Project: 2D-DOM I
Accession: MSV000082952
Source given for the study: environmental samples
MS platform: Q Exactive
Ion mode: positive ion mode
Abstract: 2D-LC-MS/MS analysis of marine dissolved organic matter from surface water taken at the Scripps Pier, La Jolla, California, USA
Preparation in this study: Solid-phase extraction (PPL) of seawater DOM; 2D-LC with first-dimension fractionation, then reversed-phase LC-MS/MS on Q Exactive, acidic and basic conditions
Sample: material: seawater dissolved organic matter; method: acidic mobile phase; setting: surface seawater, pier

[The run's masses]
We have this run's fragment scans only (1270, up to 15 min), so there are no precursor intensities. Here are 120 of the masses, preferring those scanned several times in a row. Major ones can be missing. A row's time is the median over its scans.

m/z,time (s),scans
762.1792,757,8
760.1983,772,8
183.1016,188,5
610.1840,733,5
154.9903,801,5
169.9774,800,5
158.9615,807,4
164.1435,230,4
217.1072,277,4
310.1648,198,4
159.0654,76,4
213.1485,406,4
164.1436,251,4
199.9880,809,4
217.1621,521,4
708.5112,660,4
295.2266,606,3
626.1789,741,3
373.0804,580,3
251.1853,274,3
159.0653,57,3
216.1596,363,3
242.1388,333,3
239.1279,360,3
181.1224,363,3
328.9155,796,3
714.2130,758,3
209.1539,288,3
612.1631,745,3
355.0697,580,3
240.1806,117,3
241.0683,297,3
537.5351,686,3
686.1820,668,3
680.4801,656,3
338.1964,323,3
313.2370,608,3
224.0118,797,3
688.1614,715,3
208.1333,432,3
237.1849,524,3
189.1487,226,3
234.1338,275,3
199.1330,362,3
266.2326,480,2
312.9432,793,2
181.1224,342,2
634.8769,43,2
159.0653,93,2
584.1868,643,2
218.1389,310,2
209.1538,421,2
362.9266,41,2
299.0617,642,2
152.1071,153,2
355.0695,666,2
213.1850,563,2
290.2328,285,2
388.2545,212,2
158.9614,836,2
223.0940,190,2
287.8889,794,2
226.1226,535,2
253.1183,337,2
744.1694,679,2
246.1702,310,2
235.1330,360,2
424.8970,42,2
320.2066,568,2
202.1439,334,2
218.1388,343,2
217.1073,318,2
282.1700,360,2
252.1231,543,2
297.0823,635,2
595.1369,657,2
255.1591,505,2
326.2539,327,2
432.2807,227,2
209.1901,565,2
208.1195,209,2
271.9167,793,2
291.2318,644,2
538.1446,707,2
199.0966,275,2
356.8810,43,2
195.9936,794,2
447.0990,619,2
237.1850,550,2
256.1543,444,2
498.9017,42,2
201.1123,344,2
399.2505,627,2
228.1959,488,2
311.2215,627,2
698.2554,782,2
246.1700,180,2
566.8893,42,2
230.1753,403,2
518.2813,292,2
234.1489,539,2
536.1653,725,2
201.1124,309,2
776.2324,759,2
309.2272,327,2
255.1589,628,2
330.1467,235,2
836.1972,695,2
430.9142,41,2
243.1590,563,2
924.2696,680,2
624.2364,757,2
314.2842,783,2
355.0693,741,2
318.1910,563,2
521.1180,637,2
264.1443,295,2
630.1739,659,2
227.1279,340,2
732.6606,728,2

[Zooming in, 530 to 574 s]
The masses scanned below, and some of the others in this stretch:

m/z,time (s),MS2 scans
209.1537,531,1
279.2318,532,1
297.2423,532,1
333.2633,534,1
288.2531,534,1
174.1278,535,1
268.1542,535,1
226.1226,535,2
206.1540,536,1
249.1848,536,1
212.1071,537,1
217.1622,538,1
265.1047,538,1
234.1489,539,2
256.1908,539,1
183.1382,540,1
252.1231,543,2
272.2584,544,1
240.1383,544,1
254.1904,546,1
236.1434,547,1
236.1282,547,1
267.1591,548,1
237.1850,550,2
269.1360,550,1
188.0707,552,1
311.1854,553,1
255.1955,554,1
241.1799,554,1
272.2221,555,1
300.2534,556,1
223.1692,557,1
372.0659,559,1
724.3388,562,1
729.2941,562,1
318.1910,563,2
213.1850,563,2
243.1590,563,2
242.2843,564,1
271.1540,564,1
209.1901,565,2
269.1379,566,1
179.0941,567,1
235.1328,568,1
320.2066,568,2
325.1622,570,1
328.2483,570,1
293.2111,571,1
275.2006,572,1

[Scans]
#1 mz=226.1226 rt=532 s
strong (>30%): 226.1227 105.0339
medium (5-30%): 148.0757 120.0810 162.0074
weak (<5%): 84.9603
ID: Likely formula C15H15NO ([M+H]+, ion C15H16NO+). (p = 0.99) Class: Benzene and substituted derivatives.

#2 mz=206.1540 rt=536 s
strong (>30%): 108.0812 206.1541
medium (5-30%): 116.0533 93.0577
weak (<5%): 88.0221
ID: Likely formula C13H19NO ([M+H]+, ion C13H20NO+). (p = 1.00).
Ranked candidates for C13H19NO [M+H]+: 3-methyl-N-(4-methylphenyl)pentanamide, CCC(C)CC(=O)Nc1ccc(C)cc1 0.35 | 2,3-dimethyl-N-(4-methylphenyl)butanamide, Cc1ccc(NC(=O)C(C)C(C)C)cc1 0.11 | N-(4-methylphenyl)hexanamide, CCCCCC(=O)Nc1ccc(C)cc1 0.08 | CCCCc1ccc(NC(C)=O)c(C)c1 0.04 | 4-methyl-N-(4-methylphenyl)pentanamide, Cc1ccc(NC(=O)CCC(C)C)cc1 0.03 | none of these 0.39

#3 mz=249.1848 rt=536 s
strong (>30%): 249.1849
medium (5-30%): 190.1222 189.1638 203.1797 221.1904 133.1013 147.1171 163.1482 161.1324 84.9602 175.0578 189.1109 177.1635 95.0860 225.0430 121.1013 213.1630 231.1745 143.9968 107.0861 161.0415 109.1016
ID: Mass differences fit CO to 221.1904, 2 H2O to 213.1630, CH2O2 to 203.1797, C2H4O2 to 189.1638. Ion formula C16H25O2+; adduct and structure open. (p = 1.00)

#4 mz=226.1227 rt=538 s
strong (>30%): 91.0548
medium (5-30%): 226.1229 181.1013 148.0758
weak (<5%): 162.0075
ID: Ion formula C15H16NO+; adduct and structure open. (p = 1.00)

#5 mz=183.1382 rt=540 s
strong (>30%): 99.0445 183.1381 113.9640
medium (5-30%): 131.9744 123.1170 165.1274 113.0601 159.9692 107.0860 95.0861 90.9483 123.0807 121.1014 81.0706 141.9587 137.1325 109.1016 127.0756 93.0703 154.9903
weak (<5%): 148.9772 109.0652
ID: Mass differences fit H2O to 165.1274, C2H4O2 to 123.1170. Likely formula C11H18O2 ([M+H]+, ion C11H19O2+). (p = 0.89)

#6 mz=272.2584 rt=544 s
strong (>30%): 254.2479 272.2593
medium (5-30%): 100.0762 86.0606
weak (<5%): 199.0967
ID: Likely formula C16H33NO2 ([M+H]+, ion C16H34NO2+). (p = 0.80).
Ranked candidates for C16H33NO2 [M+H]+: CCCCCCCCCCCCN1CCOC(O)C1 (in silico) 0.11 | none of these 0.89

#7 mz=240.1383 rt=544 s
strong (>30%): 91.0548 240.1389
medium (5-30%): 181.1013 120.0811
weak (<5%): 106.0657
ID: [M+H]+ of C16H17NO; best candidate, uncertain: N,N-dibenzylacetamide, CC(=O)N(Cc1ccccc1)Cc1ccccc1. (p = 0.59). Class: Benzene and substituted derivatives.
Ranked candidates for C16H17NO [M+H]+: N,N-dibenzylacetamide, CC(=O)N(Cc1ccccc1)Cc1ccccc1 0.59 | none of these 0.41

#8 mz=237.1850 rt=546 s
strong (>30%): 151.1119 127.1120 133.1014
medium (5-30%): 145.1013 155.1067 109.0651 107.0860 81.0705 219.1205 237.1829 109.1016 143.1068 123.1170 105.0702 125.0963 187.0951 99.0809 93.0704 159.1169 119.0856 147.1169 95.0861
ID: Ion formula C15H25O2+; adduct and structure open. (p = 1.00)

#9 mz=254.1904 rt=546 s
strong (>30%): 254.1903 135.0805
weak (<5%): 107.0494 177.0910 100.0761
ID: Formula: undetermined. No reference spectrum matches.

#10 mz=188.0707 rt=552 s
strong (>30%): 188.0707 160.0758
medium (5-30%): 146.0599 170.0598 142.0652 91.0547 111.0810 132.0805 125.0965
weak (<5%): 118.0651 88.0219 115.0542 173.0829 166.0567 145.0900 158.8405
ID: Ion formula C11H10NO2+; adduct and structure open. (p = 1.00)

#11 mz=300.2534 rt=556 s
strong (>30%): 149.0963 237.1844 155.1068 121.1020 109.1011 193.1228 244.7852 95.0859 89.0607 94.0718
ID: Tentative composition C17H34NO3+. (p = 0.87)

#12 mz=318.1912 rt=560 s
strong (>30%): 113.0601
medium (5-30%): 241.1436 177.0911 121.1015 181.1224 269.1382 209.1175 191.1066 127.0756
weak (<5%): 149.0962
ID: Likely formula C15H24O6 ([M+NH4]+, ion C15H28NO6+). (p = 0.93).
Ranked candidates for C15H24O6 [M+NH4]+: 2-[2-(2-prop-2-enoyloxypropoxy)propoxy]propyl prop-2-enoate, C=CC(=O)OCC(C)OCC(C)OCC(C)OC(=O)C=C 0.07 | C=C(C)C(=O)OCCOCCCOCCOC(=O)C(=C)C 0.04 | none of these 0.89

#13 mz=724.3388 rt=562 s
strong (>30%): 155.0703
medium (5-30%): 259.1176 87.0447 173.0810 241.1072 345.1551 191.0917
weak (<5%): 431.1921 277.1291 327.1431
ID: Likely formula C32H50O17 ([M+NH4]+, ion C32H54NO17+). (p = 1.00). Class: Carboxylic acids and derivatives.
Ranked candidates for C32H50O17 [M+NH4]+: CC(O)CC(=O)OC(C)CC(=O)OC(C)CC(=O)OC(C)CC(=O)OC(C)CC(=O)OC(C)CC(=O)OC(C)CC(=O)OC(C)CC(=O)O (in silico) 0.24 | none of these 0.76

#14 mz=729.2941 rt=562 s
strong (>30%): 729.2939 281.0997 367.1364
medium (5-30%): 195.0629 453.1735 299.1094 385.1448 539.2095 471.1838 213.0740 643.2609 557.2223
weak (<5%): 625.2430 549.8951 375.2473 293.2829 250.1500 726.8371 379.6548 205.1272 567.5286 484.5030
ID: Elutes with scan 13, and together they fit one molecule, C32H50O17, as [M+NH4]+ there and [M+Na]+ here. So this ion is probably C32H50NaO17+.
Ranked candidates for C32H50O17 [M+Na]+: CC(O)CC(=O)OC(C)CC(=O)OC(C)CC(=O)OC(C)CC(=O)OC(C)CC(=O)OC(C)CC(=O)OC(C)CC(=O)OC(C)CC(=O)O (in silico) 0.23 | none of these 0.77

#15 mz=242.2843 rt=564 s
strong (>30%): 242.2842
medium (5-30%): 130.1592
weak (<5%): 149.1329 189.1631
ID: Ion formula C16H36N+; adduct and structure open. (p = 1.00) Class: Organonitrogen compounds.

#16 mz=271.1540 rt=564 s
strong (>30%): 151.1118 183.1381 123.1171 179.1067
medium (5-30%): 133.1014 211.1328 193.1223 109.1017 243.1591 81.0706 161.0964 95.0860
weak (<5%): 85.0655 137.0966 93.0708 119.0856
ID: Likely formula C14H22O5 ([M+H]+, ion C14H23O5+). (p = 0.93)

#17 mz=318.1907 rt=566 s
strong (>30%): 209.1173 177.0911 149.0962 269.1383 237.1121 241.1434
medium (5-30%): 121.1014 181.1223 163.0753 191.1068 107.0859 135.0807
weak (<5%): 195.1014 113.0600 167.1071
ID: Likely formula C15H24O6 ([M+NH4]+, ion C15H28NO6+). (p = 1.00)

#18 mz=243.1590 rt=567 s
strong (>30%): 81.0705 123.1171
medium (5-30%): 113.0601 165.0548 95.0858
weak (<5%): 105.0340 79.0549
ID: Likely formula C13H22O4 ([M+H]+, ion C13H23O4+). (p = 0.91)

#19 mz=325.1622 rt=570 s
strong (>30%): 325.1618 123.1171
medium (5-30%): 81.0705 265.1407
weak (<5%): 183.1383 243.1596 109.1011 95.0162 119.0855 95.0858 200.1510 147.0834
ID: Likely formula C15H26O6 ([M+Na]+, ion C15H26NaO6+). (p = 0.96).
Ranked candidates for C15H26O6 [M+Na]+: (3,6-diacetyloxy-2,4-dimethylheptyl) acetate, CC(=O)OCC(C)C(OC(C)=O)C(C)CC(C)OC(C)=O 0.05 | [(3R,4S,6R)-4,6-diacetyloxy-7-methyloctan-3-yl] acetate, CCC(OC(C)=O)C(CC(OC(C)=O)C(C)C)OC(C)=O 0.04 | CCCCCC(OC(C)=O)C(CCOC(C)=O)OC(C)=O (in silico) 0.03 | none of these 0.88

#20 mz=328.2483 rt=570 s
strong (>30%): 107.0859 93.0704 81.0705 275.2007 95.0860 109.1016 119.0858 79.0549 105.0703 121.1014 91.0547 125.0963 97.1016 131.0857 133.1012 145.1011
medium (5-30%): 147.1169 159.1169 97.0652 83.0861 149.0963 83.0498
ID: Ion formula C18H34NO4+; adduct and structure open. (p = 1.00)

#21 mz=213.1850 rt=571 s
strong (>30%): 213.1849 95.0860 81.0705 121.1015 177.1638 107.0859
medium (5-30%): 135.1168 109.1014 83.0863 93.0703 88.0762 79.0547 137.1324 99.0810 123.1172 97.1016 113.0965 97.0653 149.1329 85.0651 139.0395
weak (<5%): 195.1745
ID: Likely formula C13H24O2 ([M+H]+, ion C13H25O2+). (p = 0.91)

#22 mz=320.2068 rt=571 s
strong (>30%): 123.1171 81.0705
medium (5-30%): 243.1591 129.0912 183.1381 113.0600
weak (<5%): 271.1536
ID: Comes out with scan 19, and the two masses fit one molecule, C15H26O6, as [M+Na]+ there and [M+NH4]+ here. That would make the ion C15H30NO6+.

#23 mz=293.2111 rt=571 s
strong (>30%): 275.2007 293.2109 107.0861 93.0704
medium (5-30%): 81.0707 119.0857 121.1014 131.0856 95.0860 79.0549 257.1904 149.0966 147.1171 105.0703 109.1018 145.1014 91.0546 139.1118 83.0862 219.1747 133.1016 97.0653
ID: Ion formula C18H29O3+; adduct and structure open. (p = 0.99)

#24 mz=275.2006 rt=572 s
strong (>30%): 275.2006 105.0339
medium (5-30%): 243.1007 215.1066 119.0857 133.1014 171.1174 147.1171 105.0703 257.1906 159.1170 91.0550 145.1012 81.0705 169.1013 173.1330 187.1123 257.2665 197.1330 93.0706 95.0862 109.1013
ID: Ion formula C18H27O2+; adduct and structure open. (p = 1.00) Class: Fatty Acyls.

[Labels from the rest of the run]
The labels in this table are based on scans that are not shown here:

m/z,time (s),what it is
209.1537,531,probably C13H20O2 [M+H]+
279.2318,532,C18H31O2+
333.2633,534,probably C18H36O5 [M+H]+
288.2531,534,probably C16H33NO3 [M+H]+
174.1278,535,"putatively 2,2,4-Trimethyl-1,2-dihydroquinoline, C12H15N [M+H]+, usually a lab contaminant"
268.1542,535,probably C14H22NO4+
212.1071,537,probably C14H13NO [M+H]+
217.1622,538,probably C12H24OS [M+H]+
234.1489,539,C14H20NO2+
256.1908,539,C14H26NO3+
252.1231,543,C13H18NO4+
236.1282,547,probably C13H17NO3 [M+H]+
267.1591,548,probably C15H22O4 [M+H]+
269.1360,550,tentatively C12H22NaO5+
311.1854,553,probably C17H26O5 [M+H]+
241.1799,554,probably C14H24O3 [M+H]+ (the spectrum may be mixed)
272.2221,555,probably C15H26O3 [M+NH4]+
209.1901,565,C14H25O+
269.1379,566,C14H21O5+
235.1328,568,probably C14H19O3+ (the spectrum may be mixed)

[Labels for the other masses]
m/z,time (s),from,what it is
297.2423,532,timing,probably [M+H-2H2O]+ of the molecule that gives 333.2633 (C18H36O5)
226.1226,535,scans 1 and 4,probably C15H15NO [M+H]+
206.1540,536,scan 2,probably C13H19NO [M+H]+
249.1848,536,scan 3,C16H25O2+
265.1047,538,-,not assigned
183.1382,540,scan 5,probably C11H18O2 [M+H]+
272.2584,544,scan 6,probably C16H33NO2 [M+H]+
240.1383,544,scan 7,"tentatively N,N-dibenzylacetamide, C16H17NO [M+H]+"
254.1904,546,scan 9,not assigned
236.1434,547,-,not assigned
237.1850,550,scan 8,C15H25O2+
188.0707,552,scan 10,C11H10NO2+
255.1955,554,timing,probably [M+H]+ of the molecule that gives 272.2221 (C15H26O3)
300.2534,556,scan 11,tentatively C17H34NO3+
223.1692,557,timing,probably [M+H-H2O]+ of the molecule that gives 241.1799 (C14H24O3)
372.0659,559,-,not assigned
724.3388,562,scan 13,probably C32H50O17 [M+NH4]+
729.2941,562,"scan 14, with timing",probably [M+Na]+ of the molecule that gives 724.3388 (C32H50O17)
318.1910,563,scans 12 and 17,probably C15H24O6 [M+NH4]+
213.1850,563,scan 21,probably C13H24O2 [M+H]+
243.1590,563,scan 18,probably C13H22O4 [M+H]+
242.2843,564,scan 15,C16H36N+
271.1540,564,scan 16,probably C14H22O5 [M+H]+
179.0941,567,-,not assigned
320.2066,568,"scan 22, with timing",probably [M+NH4]+ of the molecule that gives 325.1622 (C15H26O6)
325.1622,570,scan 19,probably C15H26O6 [M+Na]+
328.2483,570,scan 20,C18H34NO4+
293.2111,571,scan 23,C18H29O3+
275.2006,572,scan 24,C18H27O2+

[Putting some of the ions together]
- At 534 s, 2 masses probably come from one molecule, C18H36O5: 333.2633 [M+H]+ and 297.2423 [M+H-2H2O]+.
- At 554 s, 2 masses probably come from one molecule, C14H24O3: 241.1799 [M+H]+ and 223.1692 [M+H-H2O]+.
- At 555 s, 2 masses probably come from one molecule, C15H26O3: 272.2221 [M+NH4]+ and 255.1955 [M+H]+.
- At 562 s, 2 masses probably come from one molecule, C32H50O17: 724.3388 [M+NH4]+ and 729.2941 [M+Na]+.
- At 570 s, 2 masses probably come from one molecule, C15H26O6: 325.1622 [M+Na]+ and 320.2066 [M+NH4]+.